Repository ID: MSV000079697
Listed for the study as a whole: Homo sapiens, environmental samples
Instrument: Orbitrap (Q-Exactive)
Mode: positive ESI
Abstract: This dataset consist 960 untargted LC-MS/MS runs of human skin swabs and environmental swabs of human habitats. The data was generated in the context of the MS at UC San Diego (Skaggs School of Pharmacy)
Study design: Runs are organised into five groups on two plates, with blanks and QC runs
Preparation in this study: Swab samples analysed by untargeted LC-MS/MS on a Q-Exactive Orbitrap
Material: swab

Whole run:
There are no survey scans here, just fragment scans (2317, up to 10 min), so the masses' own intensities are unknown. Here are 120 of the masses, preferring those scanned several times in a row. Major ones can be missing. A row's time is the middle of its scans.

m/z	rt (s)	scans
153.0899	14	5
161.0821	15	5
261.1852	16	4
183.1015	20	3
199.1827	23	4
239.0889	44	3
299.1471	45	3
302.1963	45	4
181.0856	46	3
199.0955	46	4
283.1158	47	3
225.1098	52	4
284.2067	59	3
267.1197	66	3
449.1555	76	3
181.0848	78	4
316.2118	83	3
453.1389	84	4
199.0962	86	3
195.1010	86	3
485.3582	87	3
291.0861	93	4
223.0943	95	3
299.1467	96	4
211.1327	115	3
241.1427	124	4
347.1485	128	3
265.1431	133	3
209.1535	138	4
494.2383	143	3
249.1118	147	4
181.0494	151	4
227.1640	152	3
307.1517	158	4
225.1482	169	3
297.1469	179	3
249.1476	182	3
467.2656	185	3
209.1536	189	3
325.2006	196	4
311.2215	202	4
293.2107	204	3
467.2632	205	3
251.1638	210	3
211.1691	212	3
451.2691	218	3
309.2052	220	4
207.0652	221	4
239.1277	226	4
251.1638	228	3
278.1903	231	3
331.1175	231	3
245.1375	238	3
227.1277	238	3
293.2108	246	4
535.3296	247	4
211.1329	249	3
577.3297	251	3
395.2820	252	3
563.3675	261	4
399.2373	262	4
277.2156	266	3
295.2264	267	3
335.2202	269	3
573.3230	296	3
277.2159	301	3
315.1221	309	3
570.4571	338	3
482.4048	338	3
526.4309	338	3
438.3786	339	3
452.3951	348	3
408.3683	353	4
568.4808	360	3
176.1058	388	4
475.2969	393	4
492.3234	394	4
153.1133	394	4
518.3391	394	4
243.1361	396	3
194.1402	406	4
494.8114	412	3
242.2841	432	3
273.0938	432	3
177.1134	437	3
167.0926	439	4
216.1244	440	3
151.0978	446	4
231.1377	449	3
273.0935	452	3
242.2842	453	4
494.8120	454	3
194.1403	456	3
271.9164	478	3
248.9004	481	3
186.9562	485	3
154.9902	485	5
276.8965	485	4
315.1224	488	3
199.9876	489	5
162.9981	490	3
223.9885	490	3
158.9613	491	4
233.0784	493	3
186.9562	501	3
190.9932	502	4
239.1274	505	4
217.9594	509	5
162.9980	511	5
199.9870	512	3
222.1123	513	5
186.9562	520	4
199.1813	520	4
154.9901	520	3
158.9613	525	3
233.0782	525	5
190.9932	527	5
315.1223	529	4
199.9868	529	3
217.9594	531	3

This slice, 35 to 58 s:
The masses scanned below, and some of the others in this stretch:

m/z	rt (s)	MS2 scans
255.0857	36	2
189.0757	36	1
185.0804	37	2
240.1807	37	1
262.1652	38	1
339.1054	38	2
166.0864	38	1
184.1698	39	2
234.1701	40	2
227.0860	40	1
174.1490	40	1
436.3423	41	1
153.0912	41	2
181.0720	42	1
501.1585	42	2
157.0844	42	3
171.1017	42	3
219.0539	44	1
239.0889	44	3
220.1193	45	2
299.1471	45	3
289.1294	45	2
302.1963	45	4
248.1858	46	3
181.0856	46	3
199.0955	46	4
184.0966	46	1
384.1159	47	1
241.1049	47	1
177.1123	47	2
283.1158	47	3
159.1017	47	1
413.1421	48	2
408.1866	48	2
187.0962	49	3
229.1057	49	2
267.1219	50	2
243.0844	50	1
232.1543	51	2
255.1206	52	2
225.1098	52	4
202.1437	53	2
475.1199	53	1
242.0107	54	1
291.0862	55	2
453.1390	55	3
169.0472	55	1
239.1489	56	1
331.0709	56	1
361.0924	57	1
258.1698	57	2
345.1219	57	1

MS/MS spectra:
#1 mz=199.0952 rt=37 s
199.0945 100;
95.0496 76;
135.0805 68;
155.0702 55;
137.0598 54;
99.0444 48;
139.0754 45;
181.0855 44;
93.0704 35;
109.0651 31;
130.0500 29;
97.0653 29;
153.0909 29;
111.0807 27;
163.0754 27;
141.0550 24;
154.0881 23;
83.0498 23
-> Neutral losses: H2O to 181.0855, 2 H2O to 163.0754, CH2O2 to 153.0909, C2H4O2 to 139.0754. Low-mass fragments fit 141.0550 C7H9O3+, 130.0500 C5H8NO3+, 111.0807 C7H11O+, 109.0651 C7H9O+, 99.0444 C5H7O2+, 97.0653 C6H9O+, 95.0496 C6H7O+, 93.0704 C7H9+, 83.0498 C5H7O+.

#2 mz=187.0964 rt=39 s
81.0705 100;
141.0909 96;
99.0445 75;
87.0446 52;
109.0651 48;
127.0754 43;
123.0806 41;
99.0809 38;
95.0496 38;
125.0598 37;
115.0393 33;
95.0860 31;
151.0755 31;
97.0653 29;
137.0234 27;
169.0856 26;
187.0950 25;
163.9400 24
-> C9H15O4+ fits the precursor's mass; [M+H]+ of C9H14O4. Structure not assigned.
Peaks:
187.0950 precursor
169.0856 C9H13O3+
151.0755 C9H11O2+
141.0909 C8H13O2+
127.0754 C7H11O2+
125.0598 C7H9O2+
115.0393 C5H7O3+
109.0651 C7H9O+
99.0809 C6H11O+
99.0445 C5H7O2+
97.0653 C6H9O+
95.0860 C7H11+
95.0496 C6H7O+
87.0446 C4H7O2+
81.0705 C6H9+

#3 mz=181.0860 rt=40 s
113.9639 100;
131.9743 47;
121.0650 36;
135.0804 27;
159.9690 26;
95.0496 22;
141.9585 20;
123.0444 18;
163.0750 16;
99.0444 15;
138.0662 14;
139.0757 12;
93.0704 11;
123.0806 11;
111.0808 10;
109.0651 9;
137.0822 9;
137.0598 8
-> Ion formula probably C10H13O3+.

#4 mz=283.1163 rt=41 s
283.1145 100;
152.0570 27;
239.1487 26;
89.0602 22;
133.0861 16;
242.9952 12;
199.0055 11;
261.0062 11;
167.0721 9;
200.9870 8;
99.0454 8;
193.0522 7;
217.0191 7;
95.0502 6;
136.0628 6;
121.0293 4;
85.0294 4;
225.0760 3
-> Low-mass fragments fit 133.0861 C6H13O3+, 89.0602 C4H9O2+.

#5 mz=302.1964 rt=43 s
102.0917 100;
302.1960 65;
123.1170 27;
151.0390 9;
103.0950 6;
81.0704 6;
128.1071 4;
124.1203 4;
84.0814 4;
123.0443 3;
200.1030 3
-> Likely CC1(C)CC(OC(=O)CCC(=O)O)CC(C)(C)N1CCO (C15H27NO5, [M+H]+). Estimated probability 0.71.
Ranked candidates for C15H27NO5 [M+H]+:
CC1(C)CC(OC(=O)CCC(=O)O)CC(C)(C)N1CCO (0.71)
something else (0.29)
Peaks:
302.1960 precursor
151.0390 C8H7O3+
123.1170 C9H15+
102.0917 C5H12NO+
81.0704 C6H9+

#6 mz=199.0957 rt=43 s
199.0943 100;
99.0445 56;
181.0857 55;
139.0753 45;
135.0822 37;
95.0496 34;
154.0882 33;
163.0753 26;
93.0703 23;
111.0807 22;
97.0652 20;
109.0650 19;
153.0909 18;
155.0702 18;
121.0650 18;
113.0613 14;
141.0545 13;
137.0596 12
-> Neutral losses: H2O to 181.0857, 2 H2O to 163.0753, CH2O2 to 153.0909, C2H4O2 to 139.0753. Low-mass fragments fit 121.0650 C8H9O+, 111.0807 C7H11O+, 109.0650 C7H9O+, 99.0445 C5H7O2+, 97.0652 C6H9O+, 95.0496 C6H7O+, 93.0703 C7H9+.

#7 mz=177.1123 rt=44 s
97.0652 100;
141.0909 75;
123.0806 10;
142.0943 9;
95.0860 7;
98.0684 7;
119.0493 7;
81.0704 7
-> C8H17O4+; most likely C8H16O4 as [M+H]+. No structure assigned. Estimated probability 0.97.
Ranked candidates for C8H16O4 [M+H]+:
CC(O)C1(O)CCC(O)OC1C (in silico) (0.18)
2,3-Dihydropyrenophorolic acid, CC(O)CCC(O)CCC(=O)O (0.04)
something else (0.78)
Peaks:
141.0909 C8H13O2+
97.0652 C6H9O+
95.0860 C7H11+
81.0704 C6H9+

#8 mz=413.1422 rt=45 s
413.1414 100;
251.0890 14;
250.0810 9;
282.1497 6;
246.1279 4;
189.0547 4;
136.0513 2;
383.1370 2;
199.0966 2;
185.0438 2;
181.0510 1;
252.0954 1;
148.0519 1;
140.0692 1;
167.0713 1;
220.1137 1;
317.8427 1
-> Tentatively COc1cc(CC(O)CO)cc(OC)c1OC1OC(CO)C(O)C(O)C1O or a related isomer (C17H26O10, [M+Na]+). Estimated probability 0.68.
Peaks:
413.1414 precursor
251.0890 C11H16NaO5+
250.0810 C11H15NaO5+•
199.0966 C10H15O4+
189.0547 C11H9O3+
185.0438 C8H9O5+
167.0713 C9H11O3+
136.0513 C8H8O2+•

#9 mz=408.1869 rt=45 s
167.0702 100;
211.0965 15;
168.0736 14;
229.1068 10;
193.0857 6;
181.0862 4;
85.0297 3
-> Comes out with scan 8, and the two masses fit one molecule, C17H26O10, as [M+Na]+ there and [M+NH4]+ here. Tentatively COc1cc(CC(O)CO)cc(OC)c1OC1OC(CO)C(O)C(O)C1O or a related isomer (C17H26O10, [M+NH4]+). Estimated probability 0.53.
Peaks:
229.1068 C11H17O5+
211.0965 C11H15O4+
193.0857 C11H13O3+
181.0862 C10H13O3+
167.0702 C9H11O3+

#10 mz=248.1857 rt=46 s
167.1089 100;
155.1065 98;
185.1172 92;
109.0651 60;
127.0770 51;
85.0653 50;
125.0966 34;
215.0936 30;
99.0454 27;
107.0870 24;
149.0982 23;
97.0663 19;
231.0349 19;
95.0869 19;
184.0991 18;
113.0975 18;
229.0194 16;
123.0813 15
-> C12H26NO4+; most likely C12H22O4 as [M+NH4]+. No structure assigned.

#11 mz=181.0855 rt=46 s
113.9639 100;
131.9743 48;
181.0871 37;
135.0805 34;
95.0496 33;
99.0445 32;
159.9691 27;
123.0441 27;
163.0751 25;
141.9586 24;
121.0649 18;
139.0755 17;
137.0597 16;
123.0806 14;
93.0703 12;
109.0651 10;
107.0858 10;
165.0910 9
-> Ion formula probably C10H13O3+. Estimated probability 0.67.
Peaks:
181.0871 precursor
163.0751 C10H11O2+
139.0755 C8H11O2+
137.0597 C8H9O2+
123.0441 C7H7O2+
121.0649 C8H9O+
109.0651 C7H9O+
107.0858 C8H11+
99.0445 C5H7O2+
95.0496 C6H7O+
93.0703 C7H9+

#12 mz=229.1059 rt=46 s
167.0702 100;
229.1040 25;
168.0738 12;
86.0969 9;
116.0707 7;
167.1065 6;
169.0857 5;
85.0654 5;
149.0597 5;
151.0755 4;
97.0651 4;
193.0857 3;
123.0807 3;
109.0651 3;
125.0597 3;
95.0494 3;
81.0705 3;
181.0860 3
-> C11H17O5+; most likely C11H16O5 as [M+H]+. No structure assigned. Estimated probability 0.83.
Peaks:
169.0857 C9H13O3+
167.1065 C10H15O2+
167.0702 C9H11O3+
151.0755 C9H11O2+
149.0597 C9H9O2+
85.0654 C5H9O+

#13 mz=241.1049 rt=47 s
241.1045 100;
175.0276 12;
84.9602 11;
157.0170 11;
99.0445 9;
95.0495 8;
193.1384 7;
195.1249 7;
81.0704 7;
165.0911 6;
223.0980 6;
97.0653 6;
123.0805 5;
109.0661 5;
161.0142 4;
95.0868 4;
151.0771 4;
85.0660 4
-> Ion formula probably C10H18NaO5+. Another ion of the same compound would help confirm this.

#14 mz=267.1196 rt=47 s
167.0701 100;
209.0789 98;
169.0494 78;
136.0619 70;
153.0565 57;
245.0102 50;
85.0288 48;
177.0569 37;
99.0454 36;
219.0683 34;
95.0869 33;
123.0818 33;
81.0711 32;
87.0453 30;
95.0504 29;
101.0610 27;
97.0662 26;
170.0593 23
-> Low-mass fragments fit 136.0619 C5H6N5+, 85.0288 C4H5O2+.

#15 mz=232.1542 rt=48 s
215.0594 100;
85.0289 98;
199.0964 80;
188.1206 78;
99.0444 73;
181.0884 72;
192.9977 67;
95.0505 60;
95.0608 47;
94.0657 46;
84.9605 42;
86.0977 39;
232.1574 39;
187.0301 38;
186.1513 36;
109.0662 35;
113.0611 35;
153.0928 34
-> The ion is C11H22NO4+. Much of the strong signal is not assigned to this ion.

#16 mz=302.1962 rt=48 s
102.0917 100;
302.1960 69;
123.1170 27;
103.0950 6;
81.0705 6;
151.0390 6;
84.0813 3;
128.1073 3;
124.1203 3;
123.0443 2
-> Tentatively CC1(C)CC(OC(=O)CCC(=O)O)CC(C)(C)N1CCO (C15H27NO5, [M+H]+). Estimated probability 0.66.
Ranked candidates for C15H27NO5 [M+H]+:
CC1(C)CC(OC(=O)CCC(=O)O)CC(C)(C)N1CCO (0.66)
CC1(C)CC(O)CC(C)(C)N1CCOC(=O)CCC(=O)O (0.05)
CCON1C(C)(C)CC(OC(=O)CCC(=O)O)CC1(C)C (0.04)
CC(O)N1C(C)(C)CC(OC(=O)CCC(=O)O)CC1(C)C (0.03)
something else (0.22)
Peaks:
302.1960 precursor
151.0390 C8H7O3+
123.1170 C9H15+
102.0917 C5H12NO+
81.0705 C6H9+

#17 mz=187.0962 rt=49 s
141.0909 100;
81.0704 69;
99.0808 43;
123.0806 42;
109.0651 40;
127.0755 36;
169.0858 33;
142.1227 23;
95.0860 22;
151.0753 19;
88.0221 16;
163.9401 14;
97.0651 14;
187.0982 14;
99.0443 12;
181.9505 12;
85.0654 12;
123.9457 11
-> C9H15O4+; most likely C9H14O4 as [M+H]+. No structure assigned. Estimated probability 0.95.
Peaks:
187.0982 precursor
169.0858 C9H13O3+
151.0753 C9H11O2+
141.0909 C8H13O2+
127.0755 C7H11O2+
109.0651 C7H9O+
99.0808 C6H11O+
99.0443 C5H7O2+
97.0651 C6H9O+
95.0860 C7H11+
85.0654 C5H9O+
81.0704 C6H9+

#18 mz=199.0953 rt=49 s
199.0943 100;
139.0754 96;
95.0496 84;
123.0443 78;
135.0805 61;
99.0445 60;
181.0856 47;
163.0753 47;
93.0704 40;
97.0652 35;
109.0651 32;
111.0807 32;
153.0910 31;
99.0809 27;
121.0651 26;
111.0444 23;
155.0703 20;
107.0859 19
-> Neutral losses: H2O to 181.0856, 2 H2O to 163.0753, CH2O2 to 153.0910, C2H4O2 to 139.0754. Low-mass fragments fit 155.0703 C8H11O3+, 123.0443 C7H7O2+, 121.0651 C8H9O+, 111.0807 C7H11O+, 111.0444 C6H7O2+, 109.0651 C7H9O+, 107.0859 C8H11+, 99.0809 C6H11O+, 99.0445 C5H7O2+, 97.0652 C6H9O+, 95.0496 C6H7O+, 93.0704 C7H9+.

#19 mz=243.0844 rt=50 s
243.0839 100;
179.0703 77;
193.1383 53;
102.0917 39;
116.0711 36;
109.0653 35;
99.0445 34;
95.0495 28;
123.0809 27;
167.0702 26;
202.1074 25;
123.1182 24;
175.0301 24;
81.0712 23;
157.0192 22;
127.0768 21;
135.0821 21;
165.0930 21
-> Ion formula probably C9H16NaO6+. Another ion of the same compound would help confirm this.

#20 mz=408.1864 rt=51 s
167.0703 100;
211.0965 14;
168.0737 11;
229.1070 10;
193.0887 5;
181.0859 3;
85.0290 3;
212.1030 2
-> Appears at about the same time as scan 8, and together they fit one molecule, C17H26O10, as [M+Na]+ there and [M+NH4]+ here. Tentatively COc1cc(CC(O)CO)cc(OC)c1OC1OC(CO)C(O)C(O)C1O or a related isomer (C17H26O10, [M+NH4]+). Estimated probability 0.53.
Peaks:
229.1070 C11H17O5+
211.0965 C11H15O4+
167.0703 C9H11O3+

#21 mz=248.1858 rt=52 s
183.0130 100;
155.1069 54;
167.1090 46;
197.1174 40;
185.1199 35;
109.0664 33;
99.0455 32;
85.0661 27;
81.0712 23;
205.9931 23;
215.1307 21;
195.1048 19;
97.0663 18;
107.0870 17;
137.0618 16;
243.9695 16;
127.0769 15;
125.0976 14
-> C12H26NO4+; most likely C12H22O4 as [M+NH4]+. No structure assigned. Much of the strong signal is not assigned to this ion.

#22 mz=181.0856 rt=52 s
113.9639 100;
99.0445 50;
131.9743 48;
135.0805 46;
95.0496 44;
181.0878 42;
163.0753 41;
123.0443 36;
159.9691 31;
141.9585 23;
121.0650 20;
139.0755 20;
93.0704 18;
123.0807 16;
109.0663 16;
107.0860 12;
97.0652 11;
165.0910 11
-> Ion formula probably C10H13O3+. Estimated probability 0.67.
Peaks:
181.0878 precursor
163.0753 C10H11O2+
139.0755 C8H11O2+
123.0443 C7H7O2+
121.0650 C8H9O+
107.0860 C8H11+
99.0445 C5H7O2+
97.0652 C6H9O+
95.0496 C6H7O+
93.0704 C7H9+

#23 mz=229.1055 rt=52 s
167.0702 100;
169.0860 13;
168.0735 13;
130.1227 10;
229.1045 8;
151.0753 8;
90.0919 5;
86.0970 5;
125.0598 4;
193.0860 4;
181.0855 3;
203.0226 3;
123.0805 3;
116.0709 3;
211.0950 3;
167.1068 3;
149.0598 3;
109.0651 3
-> C11H17O5+; most likely C11H16O5 as [M+H]+. No structure assigned. Estimated probability 0.83.
Peaks:
169.0860 C9H13O3+
167.0702 C9H11O3+
151.0753 C9H11O2+
125.0598 C7H9O2+

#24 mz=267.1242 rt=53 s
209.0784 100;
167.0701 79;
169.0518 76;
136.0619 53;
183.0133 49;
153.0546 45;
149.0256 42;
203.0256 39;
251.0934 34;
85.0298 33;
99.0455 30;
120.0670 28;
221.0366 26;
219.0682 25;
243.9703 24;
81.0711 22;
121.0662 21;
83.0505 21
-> Neutral losses: C6H10O4 to 121.0662. Low-mass fragments fit 153.0546 C8H9O3+.

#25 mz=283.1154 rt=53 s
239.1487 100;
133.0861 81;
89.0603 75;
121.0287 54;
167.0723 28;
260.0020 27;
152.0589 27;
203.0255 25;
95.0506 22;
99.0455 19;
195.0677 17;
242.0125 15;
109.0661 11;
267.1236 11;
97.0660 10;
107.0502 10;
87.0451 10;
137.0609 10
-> Low-mass fragments fit 133.0861 C6H13O3+, 89.0603 C4H9O2+.

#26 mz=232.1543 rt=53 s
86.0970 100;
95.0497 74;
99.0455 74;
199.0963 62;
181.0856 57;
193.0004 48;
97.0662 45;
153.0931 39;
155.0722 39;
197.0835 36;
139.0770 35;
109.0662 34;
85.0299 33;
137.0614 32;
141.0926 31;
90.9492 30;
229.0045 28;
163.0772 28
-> The ion is C11H22NO4+.

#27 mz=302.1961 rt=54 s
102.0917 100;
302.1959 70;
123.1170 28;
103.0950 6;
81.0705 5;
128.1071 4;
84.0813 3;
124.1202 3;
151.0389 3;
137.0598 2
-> Tentatively CC1(C)CC(OC(=O)CCC(=O)O)CC(C)(C)N1CCO (C15H27NO5, [M+H]+). Estimated probability 0.66.
Ranked candidates for C15H27NO5 [M+H]+:
CC1(C)CC(OC(=O)CCC(=O)O)CC(C)(C)N1CCO (0.66)
CC1(C)CC(O)CC(C)(C)N1CCOC(=O)CCC(=O)O (0.05)
CCON1C(C)(C)CC(OC(=O)CCC(=O)O)CC1(C)C (0.04)
CC(O)N1C(C)(C)CC(OC(=O)CCC(=O)O)CC1(C)C (0.03)
something else (0.22)
Peaks:
302.1959 precursor
123.1170 C9H15+
102.0917 C5H12NO+
81.0705 C6H9+

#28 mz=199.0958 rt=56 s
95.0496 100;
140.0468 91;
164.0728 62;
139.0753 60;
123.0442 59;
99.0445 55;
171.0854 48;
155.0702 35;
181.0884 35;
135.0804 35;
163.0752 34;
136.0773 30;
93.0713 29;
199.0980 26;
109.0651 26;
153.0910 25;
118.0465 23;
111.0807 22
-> C10H15O4+; most likely C10H14O4 as [M+H]+. No structure assigned. Estimated probability 0.89.
Peaks:
199.0980 precursor
163.0752 C10H11O2+
155.0702 C8H11O3+
153.0910 C9H13O2+
140.0468 C7H8O3+•
139.0753 C8H11O2+
123.0442 C7H7O2+
111.0807 C7H11O+
109.0651 C7H9O+
99.0445 C5H7O2+
95.0496 C6H7O+

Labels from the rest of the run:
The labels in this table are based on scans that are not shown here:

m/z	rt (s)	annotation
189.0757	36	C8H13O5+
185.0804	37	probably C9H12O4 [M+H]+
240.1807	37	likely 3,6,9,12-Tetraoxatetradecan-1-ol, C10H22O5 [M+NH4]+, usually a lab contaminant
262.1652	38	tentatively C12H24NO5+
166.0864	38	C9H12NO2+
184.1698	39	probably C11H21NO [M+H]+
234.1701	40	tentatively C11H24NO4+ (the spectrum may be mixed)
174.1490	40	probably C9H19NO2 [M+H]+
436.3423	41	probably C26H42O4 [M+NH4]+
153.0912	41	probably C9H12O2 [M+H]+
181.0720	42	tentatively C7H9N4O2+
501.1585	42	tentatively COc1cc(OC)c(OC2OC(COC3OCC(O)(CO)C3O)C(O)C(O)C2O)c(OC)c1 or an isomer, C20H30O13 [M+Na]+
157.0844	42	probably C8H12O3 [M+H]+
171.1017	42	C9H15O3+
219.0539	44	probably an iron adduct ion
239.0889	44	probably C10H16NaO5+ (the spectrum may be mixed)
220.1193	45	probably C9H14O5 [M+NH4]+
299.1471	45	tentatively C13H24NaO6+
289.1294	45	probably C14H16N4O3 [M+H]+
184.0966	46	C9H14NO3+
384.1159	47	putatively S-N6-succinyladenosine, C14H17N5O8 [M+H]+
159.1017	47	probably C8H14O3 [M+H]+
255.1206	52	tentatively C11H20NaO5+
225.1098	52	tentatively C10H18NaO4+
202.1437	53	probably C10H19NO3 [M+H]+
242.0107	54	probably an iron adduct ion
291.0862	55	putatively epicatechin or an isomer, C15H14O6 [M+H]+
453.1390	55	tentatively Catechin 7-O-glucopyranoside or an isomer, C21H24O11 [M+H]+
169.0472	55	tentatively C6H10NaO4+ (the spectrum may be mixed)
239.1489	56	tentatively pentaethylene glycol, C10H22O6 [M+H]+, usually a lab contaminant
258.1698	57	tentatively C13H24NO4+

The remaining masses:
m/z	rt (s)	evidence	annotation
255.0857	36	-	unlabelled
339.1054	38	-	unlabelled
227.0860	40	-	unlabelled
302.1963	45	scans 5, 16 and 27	likely CC1(C)CC(OC(=O)CCC(=O)O)CC(C)(C)N1CCO, C15H27NO5 [M+H]+, usually a lab contaminant
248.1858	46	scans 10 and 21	probably C12H22O4 [M+NH4]+
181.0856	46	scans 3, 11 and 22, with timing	probably [M+H-H2O]+ of the molecule that gives 199.0955 (C10H14O4)
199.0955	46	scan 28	probably C10H14O4 [M+H]+
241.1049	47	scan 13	tentatively C10H18NaO5+
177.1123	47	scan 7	probably C8H16O4 [M+H]+
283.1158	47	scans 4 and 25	unlabelled
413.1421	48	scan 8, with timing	probably [M+Na]+ of the molecule that gives 408.1866 (tentatively COc1cc(CC(O)CO)cc(OC)c1OC1OC(CO)C(O)C(O)C1O or an isomer)
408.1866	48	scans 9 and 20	tentatively COc1cc(CC(O)CO)cc(OC)c1OC1OC(CO)C(O)C(O)C1O or an isomer, C17H26O10 [M+NH4]+
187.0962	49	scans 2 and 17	probably C9H14O4 [M+H]+
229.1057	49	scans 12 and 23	probably C11H16O5 [M+H]+
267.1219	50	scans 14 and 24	unlabelled
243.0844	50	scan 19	tentatively C9H16NaO6+
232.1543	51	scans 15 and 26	probably C11H22NO4+ (the spectrum may be mixed)
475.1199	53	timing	probably [M+Na]+ of the molecule that gives 453.1390 (tentatively Catechin 7-O-glucopyranoside or an isomer)
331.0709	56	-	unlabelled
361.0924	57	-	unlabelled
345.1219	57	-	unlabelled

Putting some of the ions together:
- At 46 s, 2 masses probably come from one molecule, C10H14O4: 199.0955 [M+H]+ and 181.0856 [M+H-H2O]+.
- At 48 s, 2 masses probably come from one molecule, tentatively COc1cc(CC(O)CO)cc(OC)c1OC1OC(CO)C(O)C(O)C1O or an isomer (C17H26O10): 408.1866 [M+NH4]+ and 413.1421 [M+Na]+.
- At 55 s, 2 masses probably come from one molecule, tentatively Catechin 7-O-glucopyranoside or an isomer (C21H24O11): 453.1390 [M+H]+ and 475.1199 [M+Na]+.